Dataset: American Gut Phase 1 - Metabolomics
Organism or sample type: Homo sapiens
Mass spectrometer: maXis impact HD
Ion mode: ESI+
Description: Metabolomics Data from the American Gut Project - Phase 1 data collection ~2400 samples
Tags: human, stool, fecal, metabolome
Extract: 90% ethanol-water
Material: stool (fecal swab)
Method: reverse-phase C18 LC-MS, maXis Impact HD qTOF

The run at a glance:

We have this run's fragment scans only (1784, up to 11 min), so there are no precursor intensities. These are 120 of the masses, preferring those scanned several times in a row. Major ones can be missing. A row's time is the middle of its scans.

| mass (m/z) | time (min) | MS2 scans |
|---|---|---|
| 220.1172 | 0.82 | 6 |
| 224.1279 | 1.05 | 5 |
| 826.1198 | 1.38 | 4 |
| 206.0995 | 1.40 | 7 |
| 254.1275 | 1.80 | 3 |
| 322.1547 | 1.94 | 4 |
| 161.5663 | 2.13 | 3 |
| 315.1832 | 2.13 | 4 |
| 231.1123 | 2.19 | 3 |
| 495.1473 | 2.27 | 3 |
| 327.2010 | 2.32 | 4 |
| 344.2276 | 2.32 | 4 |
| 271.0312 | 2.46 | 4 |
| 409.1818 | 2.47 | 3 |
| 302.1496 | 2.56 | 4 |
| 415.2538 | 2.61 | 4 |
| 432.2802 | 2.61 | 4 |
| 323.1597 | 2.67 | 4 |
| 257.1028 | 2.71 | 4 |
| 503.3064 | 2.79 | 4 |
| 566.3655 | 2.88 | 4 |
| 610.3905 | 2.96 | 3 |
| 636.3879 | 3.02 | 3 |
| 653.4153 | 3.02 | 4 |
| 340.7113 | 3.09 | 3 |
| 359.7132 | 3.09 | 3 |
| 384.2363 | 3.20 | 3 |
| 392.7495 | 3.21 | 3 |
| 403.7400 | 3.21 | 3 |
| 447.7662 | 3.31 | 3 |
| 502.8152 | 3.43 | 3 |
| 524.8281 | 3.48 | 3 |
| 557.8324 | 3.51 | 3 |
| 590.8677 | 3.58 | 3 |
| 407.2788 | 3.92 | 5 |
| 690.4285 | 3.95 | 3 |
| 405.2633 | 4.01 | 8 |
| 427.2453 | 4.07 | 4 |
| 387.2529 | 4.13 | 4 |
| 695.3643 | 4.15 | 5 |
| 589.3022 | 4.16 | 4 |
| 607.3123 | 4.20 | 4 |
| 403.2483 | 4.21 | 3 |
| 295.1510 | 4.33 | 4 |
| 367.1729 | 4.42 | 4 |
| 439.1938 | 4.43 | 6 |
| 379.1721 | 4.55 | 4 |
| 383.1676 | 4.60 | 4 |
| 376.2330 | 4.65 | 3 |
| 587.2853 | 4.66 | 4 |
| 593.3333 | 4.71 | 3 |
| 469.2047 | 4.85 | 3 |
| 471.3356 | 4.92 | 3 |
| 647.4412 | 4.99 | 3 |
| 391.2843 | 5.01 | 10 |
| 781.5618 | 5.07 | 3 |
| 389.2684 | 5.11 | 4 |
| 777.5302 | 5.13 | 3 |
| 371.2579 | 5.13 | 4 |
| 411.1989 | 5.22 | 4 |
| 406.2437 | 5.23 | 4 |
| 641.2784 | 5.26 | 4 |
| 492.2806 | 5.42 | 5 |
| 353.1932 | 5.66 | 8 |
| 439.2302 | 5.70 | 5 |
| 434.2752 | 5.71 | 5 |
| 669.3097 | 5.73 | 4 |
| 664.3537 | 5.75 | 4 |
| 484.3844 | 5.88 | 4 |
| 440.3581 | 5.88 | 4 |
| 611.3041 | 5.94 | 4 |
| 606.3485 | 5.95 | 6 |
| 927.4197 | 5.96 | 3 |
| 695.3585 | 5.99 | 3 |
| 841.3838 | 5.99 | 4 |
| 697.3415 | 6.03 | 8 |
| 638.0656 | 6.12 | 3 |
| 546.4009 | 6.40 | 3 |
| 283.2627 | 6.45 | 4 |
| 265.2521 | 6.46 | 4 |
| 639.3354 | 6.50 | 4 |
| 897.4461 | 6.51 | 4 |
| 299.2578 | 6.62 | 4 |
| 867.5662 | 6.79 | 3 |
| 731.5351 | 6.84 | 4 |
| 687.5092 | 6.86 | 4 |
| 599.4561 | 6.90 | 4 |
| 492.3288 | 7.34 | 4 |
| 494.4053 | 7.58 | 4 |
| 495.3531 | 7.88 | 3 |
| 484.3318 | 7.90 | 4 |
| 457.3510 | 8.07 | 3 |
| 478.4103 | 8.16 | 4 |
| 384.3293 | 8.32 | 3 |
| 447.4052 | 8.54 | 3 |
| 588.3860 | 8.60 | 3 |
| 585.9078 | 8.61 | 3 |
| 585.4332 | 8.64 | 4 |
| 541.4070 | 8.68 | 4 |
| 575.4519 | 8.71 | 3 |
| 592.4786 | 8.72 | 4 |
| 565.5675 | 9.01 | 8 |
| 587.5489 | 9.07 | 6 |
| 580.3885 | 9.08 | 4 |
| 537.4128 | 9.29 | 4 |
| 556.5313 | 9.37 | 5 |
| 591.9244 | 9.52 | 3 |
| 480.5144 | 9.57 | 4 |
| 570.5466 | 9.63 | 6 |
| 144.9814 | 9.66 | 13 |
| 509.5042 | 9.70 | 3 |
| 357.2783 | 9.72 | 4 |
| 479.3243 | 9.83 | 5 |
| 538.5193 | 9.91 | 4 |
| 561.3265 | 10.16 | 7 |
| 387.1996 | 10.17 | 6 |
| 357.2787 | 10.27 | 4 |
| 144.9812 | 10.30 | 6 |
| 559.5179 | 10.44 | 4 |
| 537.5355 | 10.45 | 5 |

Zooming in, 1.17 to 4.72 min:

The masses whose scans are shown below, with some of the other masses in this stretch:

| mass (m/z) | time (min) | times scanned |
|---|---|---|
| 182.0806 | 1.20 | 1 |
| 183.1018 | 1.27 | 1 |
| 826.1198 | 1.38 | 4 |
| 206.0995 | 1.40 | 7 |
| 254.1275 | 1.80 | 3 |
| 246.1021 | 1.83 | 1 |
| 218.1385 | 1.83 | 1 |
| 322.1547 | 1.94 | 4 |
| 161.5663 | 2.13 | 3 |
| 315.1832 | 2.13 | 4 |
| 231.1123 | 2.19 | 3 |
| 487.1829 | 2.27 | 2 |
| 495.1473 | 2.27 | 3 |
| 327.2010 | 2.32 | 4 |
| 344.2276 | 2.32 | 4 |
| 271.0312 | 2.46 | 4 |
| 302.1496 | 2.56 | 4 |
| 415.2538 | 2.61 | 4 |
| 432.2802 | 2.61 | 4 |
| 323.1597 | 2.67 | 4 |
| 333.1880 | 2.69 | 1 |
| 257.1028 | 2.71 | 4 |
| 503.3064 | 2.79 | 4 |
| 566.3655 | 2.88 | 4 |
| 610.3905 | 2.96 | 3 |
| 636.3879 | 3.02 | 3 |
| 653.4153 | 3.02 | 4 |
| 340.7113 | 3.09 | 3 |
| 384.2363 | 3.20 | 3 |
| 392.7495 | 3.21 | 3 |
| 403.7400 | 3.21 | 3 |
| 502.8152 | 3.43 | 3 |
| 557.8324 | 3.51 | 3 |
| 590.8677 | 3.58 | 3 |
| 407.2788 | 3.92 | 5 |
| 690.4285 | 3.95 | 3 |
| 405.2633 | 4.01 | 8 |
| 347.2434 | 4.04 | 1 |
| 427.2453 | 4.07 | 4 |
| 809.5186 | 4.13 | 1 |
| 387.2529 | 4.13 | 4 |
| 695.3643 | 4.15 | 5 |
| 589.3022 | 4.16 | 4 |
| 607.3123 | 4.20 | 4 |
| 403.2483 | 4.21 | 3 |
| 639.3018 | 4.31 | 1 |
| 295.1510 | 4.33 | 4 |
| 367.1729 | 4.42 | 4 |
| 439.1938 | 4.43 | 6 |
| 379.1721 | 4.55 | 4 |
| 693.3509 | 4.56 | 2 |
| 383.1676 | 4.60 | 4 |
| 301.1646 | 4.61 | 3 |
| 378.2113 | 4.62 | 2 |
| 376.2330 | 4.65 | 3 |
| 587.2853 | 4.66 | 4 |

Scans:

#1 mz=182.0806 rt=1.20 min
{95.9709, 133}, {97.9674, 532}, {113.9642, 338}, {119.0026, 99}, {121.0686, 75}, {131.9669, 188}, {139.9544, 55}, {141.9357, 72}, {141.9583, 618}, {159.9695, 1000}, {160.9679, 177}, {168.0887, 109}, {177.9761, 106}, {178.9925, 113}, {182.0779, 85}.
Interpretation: Best ion formula, uncertain: C9H12NO3+. Some main peaks are unassigned, so the spectrum may be mixed.

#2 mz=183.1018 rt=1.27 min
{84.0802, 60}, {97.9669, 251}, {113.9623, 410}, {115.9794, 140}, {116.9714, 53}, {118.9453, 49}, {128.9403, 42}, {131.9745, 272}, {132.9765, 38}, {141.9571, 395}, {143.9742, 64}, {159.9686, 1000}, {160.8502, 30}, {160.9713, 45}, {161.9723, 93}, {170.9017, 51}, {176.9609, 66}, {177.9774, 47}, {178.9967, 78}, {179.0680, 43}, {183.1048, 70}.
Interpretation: Likely inorganic or metal-containing ion. (p = 0.80)

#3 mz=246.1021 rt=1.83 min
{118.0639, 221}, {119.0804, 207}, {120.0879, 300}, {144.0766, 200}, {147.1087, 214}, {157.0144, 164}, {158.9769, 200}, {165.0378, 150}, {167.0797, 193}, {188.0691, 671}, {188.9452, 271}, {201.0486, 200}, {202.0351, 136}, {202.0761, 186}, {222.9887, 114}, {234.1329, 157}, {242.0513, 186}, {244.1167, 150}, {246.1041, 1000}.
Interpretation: Fragments with one fitting formula: 119.0804 C4H11N2O2+, 118.0639 C8H8N+.

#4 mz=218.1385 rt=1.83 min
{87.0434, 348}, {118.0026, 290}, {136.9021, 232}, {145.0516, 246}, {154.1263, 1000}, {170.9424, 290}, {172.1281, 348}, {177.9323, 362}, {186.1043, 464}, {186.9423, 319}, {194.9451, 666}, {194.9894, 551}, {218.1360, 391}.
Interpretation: Best ion formula, uncertain: C10H20NO4+.

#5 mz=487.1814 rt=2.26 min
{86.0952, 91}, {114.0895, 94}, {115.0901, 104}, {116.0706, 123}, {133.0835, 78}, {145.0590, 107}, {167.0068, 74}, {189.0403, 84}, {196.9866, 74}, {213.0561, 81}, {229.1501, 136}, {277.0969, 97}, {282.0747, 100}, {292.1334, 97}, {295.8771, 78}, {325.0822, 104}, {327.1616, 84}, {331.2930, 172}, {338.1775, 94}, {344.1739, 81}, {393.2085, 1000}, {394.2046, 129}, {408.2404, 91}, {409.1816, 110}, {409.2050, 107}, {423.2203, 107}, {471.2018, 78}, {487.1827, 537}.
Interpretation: Fragments with one fitting formula: 116.0706 C5H10NO2+, 86.0952 C5H12N+.

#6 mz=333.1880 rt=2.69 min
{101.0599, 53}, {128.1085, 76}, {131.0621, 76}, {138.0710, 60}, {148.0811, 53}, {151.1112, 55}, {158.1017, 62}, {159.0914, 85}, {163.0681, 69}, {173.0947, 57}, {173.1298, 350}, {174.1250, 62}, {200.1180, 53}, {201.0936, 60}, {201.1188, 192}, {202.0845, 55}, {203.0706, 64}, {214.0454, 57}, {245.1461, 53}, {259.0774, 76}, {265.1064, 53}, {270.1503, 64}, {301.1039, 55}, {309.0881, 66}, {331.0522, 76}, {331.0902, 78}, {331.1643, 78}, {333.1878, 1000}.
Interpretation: Fragments with one fitting formula: 151.1112 C10H15O+, 101.0599 C5H9O2+.

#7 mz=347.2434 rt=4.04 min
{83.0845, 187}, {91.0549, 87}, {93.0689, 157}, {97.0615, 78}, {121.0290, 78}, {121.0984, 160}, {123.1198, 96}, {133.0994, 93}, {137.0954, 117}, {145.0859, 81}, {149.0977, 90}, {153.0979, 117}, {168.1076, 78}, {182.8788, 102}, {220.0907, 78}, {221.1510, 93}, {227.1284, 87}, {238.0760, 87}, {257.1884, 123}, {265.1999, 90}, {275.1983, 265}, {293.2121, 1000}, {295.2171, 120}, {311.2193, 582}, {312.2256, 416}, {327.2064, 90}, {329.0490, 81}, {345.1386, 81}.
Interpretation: Best ion formula, uncertain: C18H35O6+.

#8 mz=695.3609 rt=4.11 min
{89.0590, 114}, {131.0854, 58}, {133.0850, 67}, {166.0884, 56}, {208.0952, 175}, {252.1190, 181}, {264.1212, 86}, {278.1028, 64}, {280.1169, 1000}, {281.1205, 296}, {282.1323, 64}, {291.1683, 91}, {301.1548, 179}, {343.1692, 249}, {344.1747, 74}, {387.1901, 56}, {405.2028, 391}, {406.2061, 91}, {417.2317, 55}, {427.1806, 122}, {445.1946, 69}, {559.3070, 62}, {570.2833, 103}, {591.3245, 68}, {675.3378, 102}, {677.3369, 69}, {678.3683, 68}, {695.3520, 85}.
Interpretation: Best ion formula, uncertain: C31H60KO14+. This ion alone may not settle the call.

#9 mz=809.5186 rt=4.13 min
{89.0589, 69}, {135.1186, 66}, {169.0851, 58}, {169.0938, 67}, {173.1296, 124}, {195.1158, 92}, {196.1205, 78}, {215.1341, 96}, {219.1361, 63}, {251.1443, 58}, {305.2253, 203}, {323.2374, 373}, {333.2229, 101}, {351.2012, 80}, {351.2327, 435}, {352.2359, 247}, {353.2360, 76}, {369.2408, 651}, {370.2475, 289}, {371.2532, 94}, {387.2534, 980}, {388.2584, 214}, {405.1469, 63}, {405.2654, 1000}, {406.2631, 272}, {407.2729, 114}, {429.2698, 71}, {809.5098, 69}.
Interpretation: Composition C48H73O10+; not identified further. A better scan would help confirm this.

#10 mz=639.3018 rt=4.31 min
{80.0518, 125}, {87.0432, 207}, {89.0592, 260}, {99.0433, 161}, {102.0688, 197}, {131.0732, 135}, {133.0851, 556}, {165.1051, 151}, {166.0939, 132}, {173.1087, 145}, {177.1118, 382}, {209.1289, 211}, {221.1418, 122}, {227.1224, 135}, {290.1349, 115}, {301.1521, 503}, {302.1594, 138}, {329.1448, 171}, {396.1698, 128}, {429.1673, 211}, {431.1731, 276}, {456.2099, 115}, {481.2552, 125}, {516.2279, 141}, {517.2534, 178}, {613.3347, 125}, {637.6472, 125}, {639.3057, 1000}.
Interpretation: Fragments with one fitting formula: 89.0592 C4H9O2+, 87.0432 C4H7O2+.

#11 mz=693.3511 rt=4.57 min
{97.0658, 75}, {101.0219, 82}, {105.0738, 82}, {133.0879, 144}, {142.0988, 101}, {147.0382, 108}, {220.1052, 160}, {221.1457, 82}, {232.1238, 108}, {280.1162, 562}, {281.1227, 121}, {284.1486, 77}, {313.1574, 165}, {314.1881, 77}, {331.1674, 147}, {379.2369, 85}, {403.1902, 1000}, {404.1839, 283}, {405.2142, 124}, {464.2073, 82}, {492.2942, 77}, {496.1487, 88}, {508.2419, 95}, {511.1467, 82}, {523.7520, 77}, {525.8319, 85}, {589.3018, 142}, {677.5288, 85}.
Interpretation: Fragments with one fitting formula: 101.0219 C4H5O3+.

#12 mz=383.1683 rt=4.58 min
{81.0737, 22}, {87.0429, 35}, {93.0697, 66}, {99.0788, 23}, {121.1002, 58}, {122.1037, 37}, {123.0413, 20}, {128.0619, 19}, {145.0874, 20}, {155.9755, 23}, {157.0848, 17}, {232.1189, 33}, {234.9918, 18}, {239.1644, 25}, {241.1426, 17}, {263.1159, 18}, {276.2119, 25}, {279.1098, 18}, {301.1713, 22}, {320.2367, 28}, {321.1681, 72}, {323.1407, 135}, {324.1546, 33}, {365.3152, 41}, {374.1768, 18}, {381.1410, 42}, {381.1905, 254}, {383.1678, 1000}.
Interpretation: Best ion formula, uncertain: C17H28NaO8+. A better scan would help confirm this.

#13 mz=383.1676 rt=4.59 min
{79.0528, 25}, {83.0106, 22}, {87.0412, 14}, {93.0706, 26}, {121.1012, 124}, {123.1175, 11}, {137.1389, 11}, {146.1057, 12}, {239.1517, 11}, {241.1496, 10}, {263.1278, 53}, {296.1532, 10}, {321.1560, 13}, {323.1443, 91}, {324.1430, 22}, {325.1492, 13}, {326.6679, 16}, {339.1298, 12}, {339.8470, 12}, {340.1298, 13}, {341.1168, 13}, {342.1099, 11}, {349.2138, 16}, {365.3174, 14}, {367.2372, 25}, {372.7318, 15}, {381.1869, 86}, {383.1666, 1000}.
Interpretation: Best ion formula, uncertain: C17H28NaO8+.

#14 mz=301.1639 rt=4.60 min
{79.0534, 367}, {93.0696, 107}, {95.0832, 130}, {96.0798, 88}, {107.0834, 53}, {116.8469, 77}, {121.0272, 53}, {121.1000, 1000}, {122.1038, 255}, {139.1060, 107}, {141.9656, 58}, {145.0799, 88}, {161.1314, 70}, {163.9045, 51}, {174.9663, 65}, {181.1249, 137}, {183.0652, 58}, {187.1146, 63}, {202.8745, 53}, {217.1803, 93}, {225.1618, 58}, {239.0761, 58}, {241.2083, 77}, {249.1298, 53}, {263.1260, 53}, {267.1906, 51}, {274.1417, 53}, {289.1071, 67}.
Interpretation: Best ion formula, uncertain: C15H25O6+. (p = 0.83).
Peak assignments: 183.0652: C9H11O4+; 161.1314: C12H17+; 121.1000: C9H13+; 121.0272: C7H5O2+; 93.0696: C7H9+; 79.0534: C6H7+

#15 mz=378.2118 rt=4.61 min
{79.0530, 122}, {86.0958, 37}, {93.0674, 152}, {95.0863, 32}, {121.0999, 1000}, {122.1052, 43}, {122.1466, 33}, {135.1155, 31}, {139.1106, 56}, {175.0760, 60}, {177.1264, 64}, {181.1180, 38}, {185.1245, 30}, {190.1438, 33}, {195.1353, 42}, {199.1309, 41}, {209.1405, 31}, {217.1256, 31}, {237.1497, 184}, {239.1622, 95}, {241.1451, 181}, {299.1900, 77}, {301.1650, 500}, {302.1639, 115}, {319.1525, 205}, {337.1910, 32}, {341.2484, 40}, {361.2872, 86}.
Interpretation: Composition C17H32NO8+; not identified further. A better scan would help confirm this. (p = 0.94).
Peak assignments: 241.1451: C16H19NO+•; 239.1622: C14H23O3+; 199.1309: C11H19O3+; 177.1264: C12H17O+; 139.1106: C9H15O+; 121.0999: C9H13+; 79.0530: C6H7+

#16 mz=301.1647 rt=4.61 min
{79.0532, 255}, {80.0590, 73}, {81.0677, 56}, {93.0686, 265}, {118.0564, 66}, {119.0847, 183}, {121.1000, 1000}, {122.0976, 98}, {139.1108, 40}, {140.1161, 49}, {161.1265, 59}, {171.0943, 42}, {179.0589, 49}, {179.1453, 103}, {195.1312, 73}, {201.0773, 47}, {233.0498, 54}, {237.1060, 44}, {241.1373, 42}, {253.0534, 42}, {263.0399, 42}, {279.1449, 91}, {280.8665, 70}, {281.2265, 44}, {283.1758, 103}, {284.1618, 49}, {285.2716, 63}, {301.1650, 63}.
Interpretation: Ion C15H25O6+, likely [M+H]+ of C15H24O6; structure open. (p = 0.79).
Peak assignments: 301.1650: C15H25O6+ precursor; 121.1000: C9H13+; 119.0847: C9H11+; 93.0686: C7H9+; 79.0532: C6H7+

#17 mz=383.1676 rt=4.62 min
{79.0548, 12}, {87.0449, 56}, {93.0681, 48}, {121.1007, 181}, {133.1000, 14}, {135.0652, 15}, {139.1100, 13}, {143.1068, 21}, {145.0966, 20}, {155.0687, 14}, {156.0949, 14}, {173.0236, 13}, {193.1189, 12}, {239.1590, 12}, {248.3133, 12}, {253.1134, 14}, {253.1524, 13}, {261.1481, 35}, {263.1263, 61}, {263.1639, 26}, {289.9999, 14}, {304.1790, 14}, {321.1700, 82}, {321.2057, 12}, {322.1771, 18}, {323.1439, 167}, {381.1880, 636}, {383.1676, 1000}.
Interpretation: Ion C17H28NaO8+, likely [M+Na]+ of C17H28O8; structure open.

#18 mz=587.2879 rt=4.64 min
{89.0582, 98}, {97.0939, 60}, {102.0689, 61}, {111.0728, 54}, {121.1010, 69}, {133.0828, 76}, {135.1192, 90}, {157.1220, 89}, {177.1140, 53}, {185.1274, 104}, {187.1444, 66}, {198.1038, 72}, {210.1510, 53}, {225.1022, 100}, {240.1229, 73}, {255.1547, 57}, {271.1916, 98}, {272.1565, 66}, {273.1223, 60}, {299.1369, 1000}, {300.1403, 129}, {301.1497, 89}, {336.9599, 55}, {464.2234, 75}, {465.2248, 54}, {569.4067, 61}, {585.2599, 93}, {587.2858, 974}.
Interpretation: Best ion formula, uncertain: C33H39N4O6+. A better scan would help confirm this. (p = 0.80).
Structure candidates for C33H38N4O6 [M+H]+, most likely first: CC=C1C(=Cc2[nH]c(C=c3[nH]c(=CC4=NC(=O)C(CC)=C4C)c(C)c3CCC(=O)O)c(CCC(=O)O)c2C)N=C(O)C1C, p=0.15; C=Cc1c(CC2=NC(=O)C(CCC(=O)O)=C2C)[nH]c(Cc2[nH]c(CC3=NC(=O)C(CCC(=O)O)=C3C)c(C)c2CC)c1C, p=0.03; other, p=0.82
Peak assignments: 587.2858: C33H39N4O6+ precursor; 301.1497: C12H21N4O5+; 299.1369: C17H19N2O3+; 273.1223: C15H17N2O3+; 255.1547: C9H23N2O6+; 240.1229: C12H18NO4+; 225.1022: C14H13N2O+; 185.1274: C9H17N2O2+; 157.1220: C9H17O2+; 121.1010: C9H13+

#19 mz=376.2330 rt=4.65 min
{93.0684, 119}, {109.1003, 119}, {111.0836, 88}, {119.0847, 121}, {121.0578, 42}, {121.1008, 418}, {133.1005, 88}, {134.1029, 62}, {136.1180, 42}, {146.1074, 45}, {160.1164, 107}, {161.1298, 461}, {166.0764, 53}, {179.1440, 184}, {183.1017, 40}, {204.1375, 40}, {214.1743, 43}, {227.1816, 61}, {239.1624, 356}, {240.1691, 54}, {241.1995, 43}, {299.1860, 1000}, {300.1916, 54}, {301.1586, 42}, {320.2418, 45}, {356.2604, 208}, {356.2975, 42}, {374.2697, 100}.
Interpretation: Composition C18H34NO7+; not identified further. A better scan would help confirm this.

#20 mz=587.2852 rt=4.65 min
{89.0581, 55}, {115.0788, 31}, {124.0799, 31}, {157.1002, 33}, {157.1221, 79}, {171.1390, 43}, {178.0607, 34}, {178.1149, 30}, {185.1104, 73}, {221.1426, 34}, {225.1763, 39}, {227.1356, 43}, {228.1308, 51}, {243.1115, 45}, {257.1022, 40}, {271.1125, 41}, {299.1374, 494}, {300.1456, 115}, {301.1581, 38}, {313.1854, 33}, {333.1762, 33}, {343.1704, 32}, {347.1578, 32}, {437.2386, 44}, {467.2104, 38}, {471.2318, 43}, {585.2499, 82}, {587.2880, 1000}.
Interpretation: Fragments with one fitting formula: 157.1221 C9H17O2+, 157.1002 C12H13+.

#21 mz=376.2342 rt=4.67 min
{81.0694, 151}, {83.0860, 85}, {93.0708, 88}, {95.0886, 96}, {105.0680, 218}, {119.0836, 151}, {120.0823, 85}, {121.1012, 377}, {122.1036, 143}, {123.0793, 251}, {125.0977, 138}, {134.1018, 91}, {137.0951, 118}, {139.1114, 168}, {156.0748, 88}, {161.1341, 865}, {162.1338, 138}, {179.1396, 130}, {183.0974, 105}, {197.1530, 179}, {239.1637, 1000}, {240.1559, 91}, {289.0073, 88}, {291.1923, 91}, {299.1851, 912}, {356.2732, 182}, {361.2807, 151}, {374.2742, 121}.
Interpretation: Ion C18H34NO7+, likely [M+NH4]+ of C18H30O7; structure open. A better scan would help confirm this. (p = 0.89).
Peak assignments: 299.1851: C16H27O5+; 239.1637: C14H23O3+; 197.1530: C12H21O2+; 139.1114: C9H15O+; 137.0951: C9H13O+; 123.0793: C8H11O+; 121.1012: C9H13+; 83.0860: C6H11+; 81.0694: C6H9+

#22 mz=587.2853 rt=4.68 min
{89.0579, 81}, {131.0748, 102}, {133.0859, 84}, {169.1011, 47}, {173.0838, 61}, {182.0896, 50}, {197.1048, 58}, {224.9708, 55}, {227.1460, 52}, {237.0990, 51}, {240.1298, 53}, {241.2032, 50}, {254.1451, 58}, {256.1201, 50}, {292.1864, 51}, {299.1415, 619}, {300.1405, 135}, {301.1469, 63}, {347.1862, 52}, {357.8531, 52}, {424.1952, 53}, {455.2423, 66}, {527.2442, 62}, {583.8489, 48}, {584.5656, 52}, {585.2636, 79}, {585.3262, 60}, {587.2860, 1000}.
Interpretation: Best ion formula, uncertain: C33H39N4O6+. (p = 0.57). Likely class: Tetrapyrroles and derivatives.
Structure candidates for C33H38N4O6 [M+H]+, most likely first: CC=C1C(=Cc2[nH]c(C=c3[nH]c(=CC4=NC(=O)C(CC)=C4C)c(C)c3CCC(=O)O)c(CCC(=O)O)c2C)N=C(O)C1C, p=0.15; other, p=0.85
Peak assignments: 587.2860: C33H39N4O6+ precursor; 455.2423: C28H31N4O2+; 300.1405: C12H20N4O5+•; 299.1415: C22H19O+; 169.1011: C13H13+

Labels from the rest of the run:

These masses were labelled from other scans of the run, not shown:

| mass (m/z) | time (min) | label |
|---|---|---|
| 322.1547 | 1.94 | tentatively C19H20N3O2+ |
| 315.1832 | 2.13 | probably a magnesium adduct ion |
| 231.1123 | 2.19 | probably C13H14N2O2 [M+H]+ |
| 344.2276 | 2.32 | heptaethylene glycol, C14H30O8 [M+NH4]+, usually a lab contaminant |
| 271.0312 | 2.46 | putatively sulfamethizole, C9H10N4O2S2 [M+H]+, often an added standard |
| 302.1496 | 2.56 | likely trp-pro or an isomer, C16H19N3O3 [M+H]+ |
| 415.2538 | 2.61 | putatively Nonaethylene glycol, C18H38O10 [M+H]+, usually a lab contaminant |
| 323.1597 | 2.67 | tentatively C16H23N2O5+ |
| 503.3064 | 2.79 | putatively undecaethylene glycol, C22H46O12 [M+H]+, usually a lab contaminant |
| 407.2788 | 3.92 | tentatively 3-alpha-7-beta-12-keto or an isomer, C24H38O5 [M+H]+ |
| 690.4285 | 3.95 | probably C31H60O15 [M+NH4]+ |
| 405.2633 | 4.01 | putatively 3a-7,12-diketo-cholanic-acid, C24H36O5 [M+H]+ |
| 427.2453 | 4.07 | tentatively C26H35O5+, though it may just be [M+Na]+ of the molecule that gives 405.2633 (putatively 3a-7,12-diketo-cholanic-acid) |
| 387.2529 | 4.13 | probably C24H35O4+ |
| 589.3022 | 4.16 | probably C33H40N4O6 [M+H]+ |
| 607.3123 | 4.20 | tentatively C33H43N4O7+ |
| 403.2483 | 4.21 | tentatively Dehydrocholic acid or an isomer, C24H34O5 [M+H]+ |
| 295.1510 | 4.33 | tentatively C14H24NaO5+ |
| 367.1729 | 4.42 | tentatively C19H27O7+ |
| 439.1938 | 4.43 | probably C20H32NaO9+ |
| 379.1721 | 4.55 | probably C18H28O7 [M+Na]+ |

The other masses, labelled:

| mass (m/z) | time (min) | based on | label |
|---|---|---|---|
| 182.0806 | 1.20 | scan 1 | tentatively C9H12NO3+ (the spectrum may be mixed) |
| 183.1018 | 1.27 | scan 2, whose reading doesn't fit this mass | unlabelled |
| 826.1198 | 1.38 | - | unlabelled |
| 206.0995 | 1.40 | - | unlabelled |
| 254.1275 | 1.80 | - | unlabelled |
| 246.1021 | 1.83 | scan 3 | unlabelled |
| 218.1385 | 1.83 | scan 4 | tentatively C10H20NO4+ |
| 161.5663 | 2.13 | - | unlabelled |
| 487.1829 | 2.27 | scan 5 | unlabelled |
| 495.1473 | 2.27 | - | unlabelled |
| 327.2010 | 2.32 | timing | probably [M+H]+ of the molecule that gives 344.2276 (heptaethylene glycol), usually a lab contaminant |
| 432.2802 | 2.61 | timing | probably [M+NH4]+ of the molecule that gives 415.2538 (putatively Nonaethylene glycol), usually a lab contaminant |
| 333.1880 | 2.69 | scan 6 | unlabelled |
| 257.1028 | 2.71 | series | probably an ethoxylated polymer, in a series with steps of C2H4O |
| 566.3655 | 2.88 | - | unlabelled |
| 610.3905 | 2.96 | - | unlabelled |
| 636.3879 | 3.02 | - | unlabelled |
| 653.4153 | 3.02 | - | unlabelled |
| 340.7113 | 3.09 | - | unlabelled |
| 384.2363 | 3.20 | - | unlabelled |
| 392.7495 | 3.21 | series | probably an ethoxylated polymer, in a series with steps of C2H4O |
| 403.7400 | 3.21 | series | probably an ethoxylated polymer, in a series with steps of C2H4O |
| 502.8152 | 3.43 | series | probably an ethoxylated polymer, in a series with steps of C2H4O |
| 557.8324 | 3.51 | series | probably an ethoxylated polymer, in a series with steps of C2H4O |
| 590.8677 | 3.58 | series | probably an ethoxylated polymer, in a series with steps of C2H4O |
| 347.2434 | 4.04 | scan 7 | tentatively C18H35O6+ |
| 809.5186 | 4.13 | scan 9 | probably C48H73O10+ |
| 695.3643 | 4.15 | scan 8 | tentatively C31H60KO14+ |
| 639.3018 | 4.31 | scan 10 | unlabelled |
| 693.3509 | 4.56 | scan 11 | unlabelled |
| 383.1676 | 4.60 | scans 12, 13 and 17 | probably C17H28O8 [M+Na]+ |
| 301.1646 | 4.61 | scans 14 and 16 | probably C15H24O6 [M+H]+ |
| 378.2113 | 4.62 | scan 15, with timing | probably [M+NH4]+ of the molecule that gives 383.1676 (C17H28O8) |
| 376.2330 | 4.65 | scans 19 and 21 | probably C18H30O7 [M+NH4]+ |
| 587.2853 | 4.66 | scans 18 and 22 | tentatively C33H39N4O6+ |

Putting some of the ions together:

- At 2.32 min, 2 masses probably come from one molecule, heptaethylene glycol (C14H30O8), usually a lab contaminant: 344.2276 [M+NH4]+ and 327.2010 [M+H]+.
- At 2.61 min, 2 masses probably come from one molecule, putatively Nonaethylene glycol (C18H38O10), usually a lab contaminant: 415.2538 [M+H]+ and 432.2802 [M+NH4]+.
- At 4.60 min, 2 masses probably come from one molecule, C17H28O8: 383.1676 [M+Na]+ and 378.2113 [M+NH4]+.